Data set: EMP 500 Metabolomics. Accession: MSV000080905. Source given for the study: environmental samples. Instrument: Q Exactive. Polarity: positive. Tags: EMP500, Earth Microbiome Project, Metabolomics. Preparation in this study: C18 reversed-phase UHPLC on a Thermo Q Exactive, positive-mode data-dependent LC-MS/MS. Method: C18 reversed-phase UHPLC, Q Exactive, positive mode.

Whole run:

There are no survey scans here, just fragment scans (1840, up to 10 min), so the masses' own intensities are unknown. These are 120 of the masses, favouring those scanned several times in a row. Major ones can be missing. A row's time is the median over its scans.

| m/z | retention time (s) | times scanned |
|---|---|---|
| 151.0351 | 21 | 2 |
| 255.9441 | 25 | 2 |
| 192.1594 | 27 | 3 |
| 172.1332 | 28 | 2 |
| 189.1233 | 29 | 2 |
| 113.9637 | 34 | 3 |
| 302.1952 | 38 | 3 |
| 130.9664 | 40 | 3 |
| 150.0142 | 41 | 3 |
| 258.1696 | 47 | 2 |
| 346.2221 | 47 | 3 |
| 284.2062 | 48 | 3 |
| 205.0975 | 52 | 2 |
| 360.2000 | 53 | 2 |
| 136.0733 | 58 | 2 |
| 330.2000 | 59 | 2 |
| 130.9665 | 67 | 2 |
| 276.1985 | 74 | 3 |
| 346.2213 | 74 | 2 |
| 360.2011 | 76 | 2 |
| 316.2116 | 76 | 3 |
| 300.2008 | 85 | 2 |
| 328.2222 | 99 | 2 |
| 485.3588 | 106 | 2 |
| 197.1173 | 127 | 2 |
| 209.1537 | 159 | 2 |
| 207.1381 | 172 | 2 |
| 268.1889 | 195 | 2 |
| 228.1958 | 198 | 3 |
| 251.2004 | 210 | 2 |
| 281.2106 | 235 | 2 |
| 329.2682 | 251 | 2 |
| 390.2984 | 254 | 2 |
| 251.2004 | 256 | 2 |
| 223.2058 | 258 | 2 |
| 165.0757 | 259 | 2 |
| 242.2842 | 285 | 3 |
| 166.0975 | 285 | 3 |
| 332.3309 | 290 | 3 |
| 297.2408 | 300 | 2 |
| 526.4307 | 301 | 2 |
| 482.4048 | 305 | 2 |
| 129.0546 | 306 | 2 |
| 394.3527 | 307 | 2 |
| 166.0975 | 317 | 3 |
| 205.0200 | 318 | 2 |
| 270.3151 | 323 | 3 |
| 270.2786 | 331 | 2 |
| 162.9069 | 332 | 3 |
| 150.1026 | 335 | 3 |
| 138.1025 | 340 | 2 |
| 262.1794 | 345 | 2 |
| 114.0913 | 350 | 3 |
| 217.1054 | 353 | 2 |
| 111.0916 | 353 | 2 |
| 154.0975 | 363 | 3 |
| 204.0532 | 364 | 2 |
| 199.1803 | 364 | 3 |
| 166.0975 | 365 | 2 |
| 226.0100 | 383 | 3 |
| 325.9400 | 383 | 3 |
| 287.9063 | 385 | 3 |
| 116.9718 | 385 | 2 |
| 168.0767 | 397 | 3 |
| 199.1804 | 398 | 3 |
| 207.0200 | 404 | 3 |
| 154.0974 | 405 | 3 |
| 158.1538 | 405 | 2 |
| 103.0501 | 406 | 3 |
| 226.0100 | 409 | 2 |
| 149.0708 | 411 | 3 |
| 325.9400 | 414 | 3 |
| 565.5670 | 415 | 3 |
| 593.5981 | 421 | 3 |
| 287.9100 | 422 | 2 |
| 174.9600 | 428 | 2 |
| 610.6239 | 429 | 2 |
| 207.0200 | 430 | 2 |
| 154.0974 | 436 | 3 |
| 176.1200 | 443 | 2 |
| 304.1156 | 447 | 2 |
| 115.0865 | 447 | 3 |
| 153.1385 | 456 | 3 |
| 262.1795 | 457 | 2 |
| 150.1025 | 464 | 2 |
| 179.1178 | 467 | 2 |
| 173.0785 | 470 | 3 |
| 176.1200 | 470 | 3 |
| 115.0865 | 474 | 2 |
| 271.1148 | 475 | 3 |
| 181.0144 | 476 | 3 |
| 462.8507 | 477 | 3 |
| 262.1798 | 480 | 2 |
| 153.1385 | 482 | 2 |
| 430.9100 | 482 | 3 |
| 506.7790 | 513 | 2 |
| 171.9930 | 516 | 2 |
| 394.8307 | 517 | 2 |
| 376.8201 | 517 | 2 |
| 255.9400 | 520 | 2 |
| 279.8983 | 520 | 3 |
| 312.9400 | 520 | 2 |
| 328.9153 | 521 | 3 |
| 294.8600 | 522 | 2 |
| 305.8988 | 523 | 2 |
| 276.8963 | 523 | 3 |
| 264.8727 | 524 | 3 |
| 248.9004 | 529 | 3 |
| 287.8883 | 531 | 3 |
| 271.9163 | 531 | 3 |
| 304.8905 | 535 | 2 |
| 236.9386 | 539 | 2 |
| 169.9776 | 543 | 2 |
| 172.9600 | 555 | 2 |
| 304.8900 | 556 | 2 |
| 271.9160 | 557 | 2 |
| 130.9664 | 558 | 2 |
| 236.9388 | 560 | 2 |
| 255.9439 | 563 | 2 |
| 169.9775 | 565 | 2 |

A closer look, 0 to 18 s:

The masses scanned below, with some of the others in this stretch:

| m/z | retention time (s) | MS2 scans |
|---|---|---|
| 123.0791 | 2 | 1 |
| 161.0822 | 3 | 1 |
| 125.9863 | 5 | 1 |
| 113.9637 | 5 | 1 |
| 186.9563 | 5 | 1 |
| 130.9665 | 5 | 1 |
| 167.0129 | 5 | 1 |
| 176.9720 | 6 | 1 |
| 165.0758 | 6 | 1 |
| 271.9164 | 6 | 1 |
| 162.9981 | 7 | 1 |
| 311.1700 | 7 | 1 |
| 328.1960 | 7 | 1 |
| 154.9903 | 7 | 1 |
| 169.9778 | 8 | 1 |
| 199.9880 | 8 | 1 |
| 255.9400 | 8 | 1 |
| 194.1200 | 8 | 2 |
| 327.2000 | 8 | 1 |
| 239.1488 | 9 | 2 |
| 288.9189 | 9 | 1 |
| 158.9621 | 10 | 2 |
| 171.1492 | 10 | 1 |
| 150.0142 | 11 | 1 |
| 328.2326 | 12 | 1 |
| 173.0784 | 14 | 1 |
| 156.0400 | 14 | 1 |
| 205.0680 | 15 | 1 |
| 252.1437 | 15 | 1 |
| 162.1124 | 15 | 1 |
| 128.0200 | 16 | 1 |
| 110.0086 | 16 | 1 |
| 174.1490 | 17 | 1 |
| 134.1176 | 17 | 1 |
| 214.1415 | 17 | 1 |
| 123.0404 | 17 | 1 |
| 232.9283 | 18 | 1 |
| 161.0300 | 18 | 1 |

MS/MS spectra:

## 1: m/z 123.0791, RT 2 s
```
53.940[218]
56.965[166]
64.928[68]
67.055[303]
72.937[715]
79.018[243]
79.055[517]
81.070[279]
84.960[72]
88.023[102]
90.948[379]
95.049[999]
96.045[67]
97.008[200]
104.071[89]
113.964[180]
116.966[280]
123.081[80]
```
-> Best ion formula, uncertain: C8H11O+. Estimated probability 0.73.
Annotated peaks: 67.055 = C5H7+ (C3H4O lost); 79.018 = C5H3O+ (C3H8 lost); 79.055 = C6H7+ (C2H4O lost); 81.070 = C6H9+ (C2H2O lost); 95.049 = C6H7O+ (C2H4 lost); 123.081 = precursor

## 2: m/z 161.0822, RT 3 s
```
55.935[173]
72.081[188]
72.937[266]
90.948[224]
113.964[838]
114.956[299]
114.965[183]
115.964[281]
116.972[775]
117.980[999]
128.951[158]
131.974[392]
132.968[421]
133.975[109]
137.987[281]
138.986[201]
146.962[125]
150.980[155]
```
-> Reads as inorganic or metal-containing ion. Estimated probability 0.80.

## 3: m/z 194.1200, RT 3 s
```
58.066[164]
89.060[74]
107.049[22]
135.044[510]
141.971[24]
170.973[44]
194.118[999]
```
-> Ion C11H16NO2+, likely [M+H]+ of C11H15NO2; structure open. Estimated probability 0.84.
Annotated peaks: 58.066 = C3H8N+ (C8H8O2 lost); 107.049 = C7H7O+ (C4H9NO lost); 135.044 = C8H7O2+ (C3H9N lost); 194.118 = precursor
Candidates for C11H15NO2 [M+H]+, with the chance of each: Butyl 4-aminobenzoate, CCCCOC(=O)c1ccc(N)cc1: 20%; pentyl pyridine-4-carboxylate, CCCCCOC(=O)c1ccncc1: 4%; other: 76%

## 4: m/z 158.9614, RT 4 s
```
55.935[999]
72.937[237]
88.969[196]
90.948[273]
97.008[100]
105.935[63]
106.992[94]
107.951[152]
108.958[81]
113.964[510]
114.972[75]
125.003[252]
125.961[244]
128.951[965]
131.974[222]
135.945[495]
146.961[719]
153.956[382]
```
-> Reads as salt cluster ion. Estimated probability 0.80.

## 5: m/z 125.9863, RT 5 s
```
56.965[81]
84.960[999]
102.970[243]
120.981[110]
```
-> Probably not a sample metabolite as such: calcium adduct ion, CaC3H4NO2+. Estimated probability 0.65.

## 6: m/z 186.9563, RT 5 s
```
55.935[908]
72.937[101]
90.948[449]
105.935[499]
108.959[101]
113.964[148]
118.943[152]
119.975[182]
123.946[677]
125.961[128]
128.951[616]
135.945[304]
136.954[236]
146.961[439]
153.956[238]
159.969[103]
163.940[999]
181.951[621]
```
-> Reads as inorganic or metal-containing ion. Estimated probability 0.80.

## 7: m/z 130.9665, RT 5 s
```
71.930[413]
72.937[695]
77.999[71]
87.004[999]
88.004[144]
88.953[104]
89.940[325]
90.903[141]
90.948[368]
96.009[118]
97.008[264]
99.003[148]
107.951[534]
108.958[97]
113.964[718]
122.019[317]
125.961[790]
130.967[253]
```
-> Probably not a sample metabolite as such: iron adduct ion, FeC2H5NO2+. Estimated probability 0.97.

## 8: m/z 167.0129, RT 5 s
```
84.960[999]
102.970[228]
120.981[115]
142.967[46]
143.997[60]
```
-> Reads as inorganic or metal-containing ion. Estimated probability 0.80.

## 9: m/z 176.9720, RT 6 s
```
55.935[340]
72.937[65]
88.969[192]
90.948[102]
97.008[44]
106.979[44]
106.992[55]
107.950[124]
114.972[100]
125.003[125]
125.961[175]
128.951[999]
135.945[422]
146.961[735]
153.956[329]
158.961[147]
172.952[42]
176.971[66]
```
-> Reads as inorganic or metal-containing ion. Estimated probability 0.80.

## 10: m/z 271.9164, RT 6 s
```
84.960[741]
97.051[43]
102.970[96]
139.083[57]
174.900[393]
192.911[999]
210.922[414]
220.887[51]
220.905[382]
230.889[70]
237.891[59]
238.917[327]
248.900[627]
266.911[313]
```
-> Reads as inorganic or metal-containing ion. Estimated probability 0.80.

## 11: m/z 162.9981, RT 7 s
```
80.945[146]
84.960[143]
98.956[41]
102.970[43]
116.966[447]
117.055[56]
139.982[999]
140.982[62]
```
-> Reads as inorganic or metal-containing ion. This scan alone may not settle the call. Estimated probability 0.78.

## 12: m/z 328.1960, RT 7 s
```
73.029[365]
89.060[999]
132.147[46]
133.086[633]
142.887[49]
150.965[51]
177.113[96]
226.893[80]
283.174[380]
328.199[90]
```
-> Likely O=COCCOCCOCCOCCOCCOCCO (C13H26O8, [M+NH4]+). Estimated probability 0.74. Class: Carboxylic acids and derivatives.
Annotated peaks: 73.029 = C3H5O2+; 89.060 = C4H9O2+ (piece *CCOCCO); 133.086 = C6H13O3+ (piece *CCOCCOCCO); 177.113 = C8H17O4+ (piece *CCOCCOCCOCCO); 283.174 = C12H27O7+ (CH3NO lost); 328.199 = precursor
Candidates for C13H26O8 [M+NH4]+, with the chance of each: O=COCCOCCOCCOCCOCCOCCO: 74%; other: 26%

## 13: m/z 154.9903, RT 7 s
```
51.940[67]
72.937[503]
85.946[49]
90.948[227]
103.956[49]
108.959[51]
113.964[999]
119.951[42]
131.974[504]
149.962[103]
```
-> Reads as inorganic or metal-containing ion. Estimated probability 0.80.

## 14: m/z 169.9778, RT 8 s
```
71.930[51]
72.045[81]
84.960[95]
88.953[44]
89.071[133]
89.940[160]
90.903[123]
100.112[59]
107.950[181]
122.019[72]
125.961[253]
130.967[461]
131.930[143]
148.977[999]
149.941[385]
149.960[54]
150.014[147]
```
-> Reads as inorganic or metal-containing ion. Estimated probability 0.80.

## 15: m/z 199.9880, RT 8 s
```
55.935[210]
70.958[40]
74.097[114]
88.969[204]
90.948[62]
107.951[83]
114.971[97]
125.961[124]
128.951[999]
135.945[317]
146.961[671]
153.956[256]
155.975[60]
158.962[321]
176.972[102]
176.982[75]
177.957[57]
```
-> Reads as inorganic or metal-containing ion. Estimated probability 0.80.

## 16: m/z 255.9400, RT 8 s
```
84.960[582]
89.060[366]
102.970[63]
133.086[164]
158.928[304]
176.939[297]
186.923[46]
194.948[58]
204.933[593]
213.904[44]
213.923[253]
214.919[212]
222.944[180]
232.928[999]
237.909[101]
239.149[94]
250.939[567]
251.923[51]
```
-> Reads as inorganic or metal-containing ion. Estimated probability 0.80.

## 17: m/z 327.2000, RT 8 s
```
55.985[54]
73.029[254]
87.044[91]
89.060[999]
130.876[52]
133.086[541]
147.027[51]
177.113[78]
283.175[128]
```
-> Likely heptaethylene glycol, OCCOCCOCCOCCOCCOCCOCCO (C14H30O8, [M+H]+). Estimated probability 0.74. Class: Organooxygen compounds.
Annotated peaks: 73.029 = C3H5O2+; 87.044 = C4H7O2+; 89.060 = C4H9O2+ (piece *CCOCCO); 133.086 = C6H13O3+ (piece *CCOCCOCCO); 177.113 = C8H17O4+ (piece *CCOCCOCCOCCO); 283.175 = C12H27O7+ (C2H4O lost)
Candidates for C14H30O8 [M+H]+, with the chance of each: heptaethylene glycol, OCCOCCOCCOCCOCCOCCOCCO: 74%; other: 26%

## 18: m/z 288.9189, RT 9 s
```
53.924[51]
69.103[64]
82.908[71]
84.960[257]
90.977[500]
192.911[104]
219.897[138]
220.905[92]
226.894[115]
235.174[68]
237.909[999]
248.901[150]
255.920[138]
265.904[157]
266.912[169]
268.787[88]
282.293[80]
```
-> Reads as inorganic or metal-containing ion. Estimated probability 0.80.

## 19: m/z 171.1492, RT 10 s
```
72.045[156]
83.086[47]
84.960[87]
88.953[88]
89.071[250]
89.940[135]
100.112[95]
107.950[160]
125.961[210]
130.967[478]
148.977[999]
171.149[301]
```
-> Best ion formula, uncertain: C9H19N2O+. Some main peaks are unassigned, so the spectrum may be mixed.

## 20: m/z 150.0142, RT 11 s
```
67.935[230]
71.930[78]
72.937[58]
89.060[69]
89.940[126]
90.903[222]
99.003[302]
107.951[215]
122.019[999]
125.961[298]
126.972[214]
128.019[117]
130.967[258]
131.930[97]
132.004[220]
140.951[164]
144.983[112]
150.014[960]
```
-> Reads as inorganic or metal-containing ion. This scan alone may not settle the call. Estimated probability 0.78.

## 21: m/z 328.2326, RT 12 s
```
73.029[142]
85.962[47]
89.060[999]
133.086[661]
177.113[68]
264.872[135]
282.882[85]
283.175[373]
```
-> [M+NH4]+ of C14H30O7; best candidate, uncertain: CCOCCOCCOCCOCCOCCOCCO. Estimated probability 0.61. Class: Organooxygen compounds.
Annotated peaks: 73.029 = C3H5O2+; 89.060 = C4H9O2+; 133.086 = C6H13O3+; 177.113 = C8H17O4+; 283.175 = C12H27O7+ (C2H7N lost)
Candidates for C14H30O7 [M+NH4]+, with the chance of each: CCOCCOCCOCCOCCOCCOCCO: 61%; other: 39%

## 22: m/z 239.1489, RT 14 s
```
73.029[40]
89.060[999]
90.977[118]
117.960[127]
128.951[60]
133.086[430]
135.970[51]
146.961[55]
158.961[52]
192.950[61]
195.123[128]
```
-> [M+H]+ of C10H22O6; best candidate, uncertain: pentaethylene glycol, OCCOCCOCCOCCOCCO. Estimated probability 0.56.
Annotated peaks: 73.029 = C3H5O2+; 89.060 = C4H9O2+ (C6H14O4 lost); 133.086 = C6H13O3+ (C4H10O3 lost); 195.123 = C8H19O5+ (C2H4O lost)
Candidates for C10H22O6 [M+H]+, with the chance of each: pentaethylene glycol, OCCOCCOCCOCCOCCO: 56%; other: 44%

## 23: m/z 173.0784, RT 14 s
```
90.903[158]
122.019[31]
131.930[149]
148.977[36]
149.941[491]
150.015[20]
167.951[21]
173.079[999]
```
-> Reads as inorganic or metal-containing ion. Estimated probability 0.80.

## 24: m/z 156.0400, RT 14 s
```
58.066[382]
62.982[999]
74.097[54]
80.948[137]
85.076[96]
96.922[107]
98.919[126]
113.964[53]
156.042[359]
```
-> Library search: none. Formula: undetermined.

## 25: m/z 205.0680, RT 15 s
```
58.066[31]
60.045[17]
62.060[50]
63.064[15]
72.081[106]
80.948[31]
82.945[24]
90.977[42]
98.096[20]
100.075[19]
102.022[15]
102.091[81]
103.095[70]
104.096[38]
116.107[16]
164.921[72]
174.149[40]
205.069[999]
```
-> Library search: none. Formula: undetermined. Small ions: 62.060 C2H8NO+.

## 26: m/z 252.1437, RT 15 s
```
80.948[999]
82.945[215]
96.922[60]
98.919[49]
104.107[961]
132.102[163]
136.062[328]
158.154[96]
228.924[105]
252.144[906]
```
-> Best ion formula, uncertain: C10H22NO6+.

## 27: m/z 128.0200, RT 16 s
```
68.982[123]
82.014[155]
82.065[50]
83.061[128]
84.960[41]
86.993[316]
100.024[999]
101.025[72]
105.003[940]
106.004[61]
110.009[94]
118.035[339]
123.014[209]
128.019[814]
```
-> Probably not a sample metabolite as such: magnesium adduct ion, MgC3H6NO3+. Estimated probability 0.73.

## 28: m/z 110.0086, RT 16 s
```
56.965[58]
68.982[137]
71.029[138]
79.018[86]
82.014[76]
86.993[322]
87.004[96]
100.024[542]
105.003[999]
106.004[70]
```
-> Probably not a sample metabolite as such: magnesium adduct ion, MgC3H4NO2+. Estimated probability 0.96.

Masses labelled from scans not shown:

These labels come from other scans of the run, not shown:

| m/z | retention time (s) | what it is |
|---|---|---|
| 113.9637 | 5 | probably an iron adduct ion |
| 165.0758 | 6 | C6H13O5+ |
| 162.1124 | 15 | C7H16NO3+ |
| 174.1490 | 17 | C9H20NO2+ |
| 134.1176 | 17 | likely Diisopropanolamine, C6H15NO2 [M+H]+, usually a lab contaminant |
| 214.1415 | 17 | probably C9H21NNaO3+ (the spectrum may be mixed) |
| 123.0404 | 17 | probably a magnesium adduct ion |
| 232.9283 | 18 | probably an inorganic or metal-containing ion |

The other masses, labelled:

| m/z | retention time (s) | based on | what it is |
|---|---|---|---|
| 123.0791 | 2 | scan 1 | tentatively C8H11O+ |
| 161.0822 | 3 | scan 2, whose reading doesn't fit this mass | unassigned |
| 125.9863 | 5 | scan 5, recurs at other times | probably a calcium adduct ion (perhaps background, or a peak's tail) |
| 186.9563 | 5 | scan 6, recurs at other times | probably an inorganic or metal-containing ion (perhaps background, or a peak's tail) |
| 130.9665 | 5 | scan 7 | probably an iron adduct ion |
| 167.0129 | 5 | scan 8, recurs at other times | probably an inorganic or metal-containing ion (perhaps background, or a peak's tail) |
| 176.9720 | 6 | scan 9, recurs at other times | probably an inorganic or metal-containing ion (perhaps background, or a peak's tail) |
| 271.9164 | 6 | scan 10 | probably an inorganic or metal-containing ion |
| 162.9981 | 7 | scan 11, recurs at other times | probably an inorganic or metal-containing ion (perhaps background, or a peak's tail) |
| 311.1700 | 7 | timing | probably [M+H]+ of the molecule that gives 328.1960 (likely O=COCCOCCOCCOCCOCCOCCO), usually a lab contaminant |
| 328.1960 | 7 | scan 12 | likely O=COCCOCCOCCOCCOCCOCCO, C13H26O8 [M+NH4]+, usually a lab contaminant |
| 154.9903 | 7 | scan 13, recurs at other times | probably an inorganic or metal-containing ion (perhaps background, or a peak's tail) |
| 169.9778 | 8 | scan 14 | probably an inorganic or metal-containing ion |
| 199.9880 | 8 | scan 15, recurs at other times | probably an inorganic or metal-containing ion (perhaps background, or a peak's tail) |
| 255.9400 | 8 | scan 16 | probably an inorganic or metal-containing ion |
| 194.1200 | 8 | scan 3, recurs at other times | probably C11H15NO2 [M+H]+ (perhaps background, or a peak's tail) |
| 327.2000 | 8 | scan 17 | likely heptaethylene glycol, C14H30O8 [M+H]+, usually a lab contaminant |
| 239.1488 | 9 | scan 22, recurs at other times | tentatively pentaethylene glycol, C10H22O6 [M+H]+, usually a lab contaminant (perhaps background, or a peak's tail) |
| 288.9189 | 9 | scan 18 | probably an inorganic or metal-containing ion |
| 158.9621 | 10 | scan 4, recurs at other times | probably a salt cluster ion (perhaps background, or a peak's tail) |
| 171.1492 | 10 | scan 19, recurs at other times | tentatively C9H19N2O+ (the spectrum may be mixed) (perhaps background, or a peak's tail) |
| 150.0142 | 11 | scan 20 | probably an inorganic or metal-containing ion |
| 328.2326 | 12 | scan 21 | tentatively CCOCCOCCOCCOCCOCCOCCO, C14H30O7 [M+NH4]+, usually a lab contaminant |
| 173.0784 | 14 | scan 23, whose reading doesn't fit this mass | unassigned |
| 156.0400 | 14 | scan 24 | unassigned |
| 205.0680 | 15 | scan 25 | unassigned |
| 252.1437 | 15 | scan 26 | tentatively C10H22NO6+ |
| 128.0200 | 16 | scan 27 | probably a magnesium adduct ion |
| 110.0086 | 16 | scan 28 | probably a magnesium adduct ion |
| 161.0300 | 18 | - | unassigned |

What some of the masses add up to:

- At 7 s, 2 masses probably come from one molecule, likely O=COCCOCCOCCOCCOCCOCCO (C13H26O8), usually a lab contaminant: 328.1960 [M+NH4]+ and 311.1700 [M+H]+.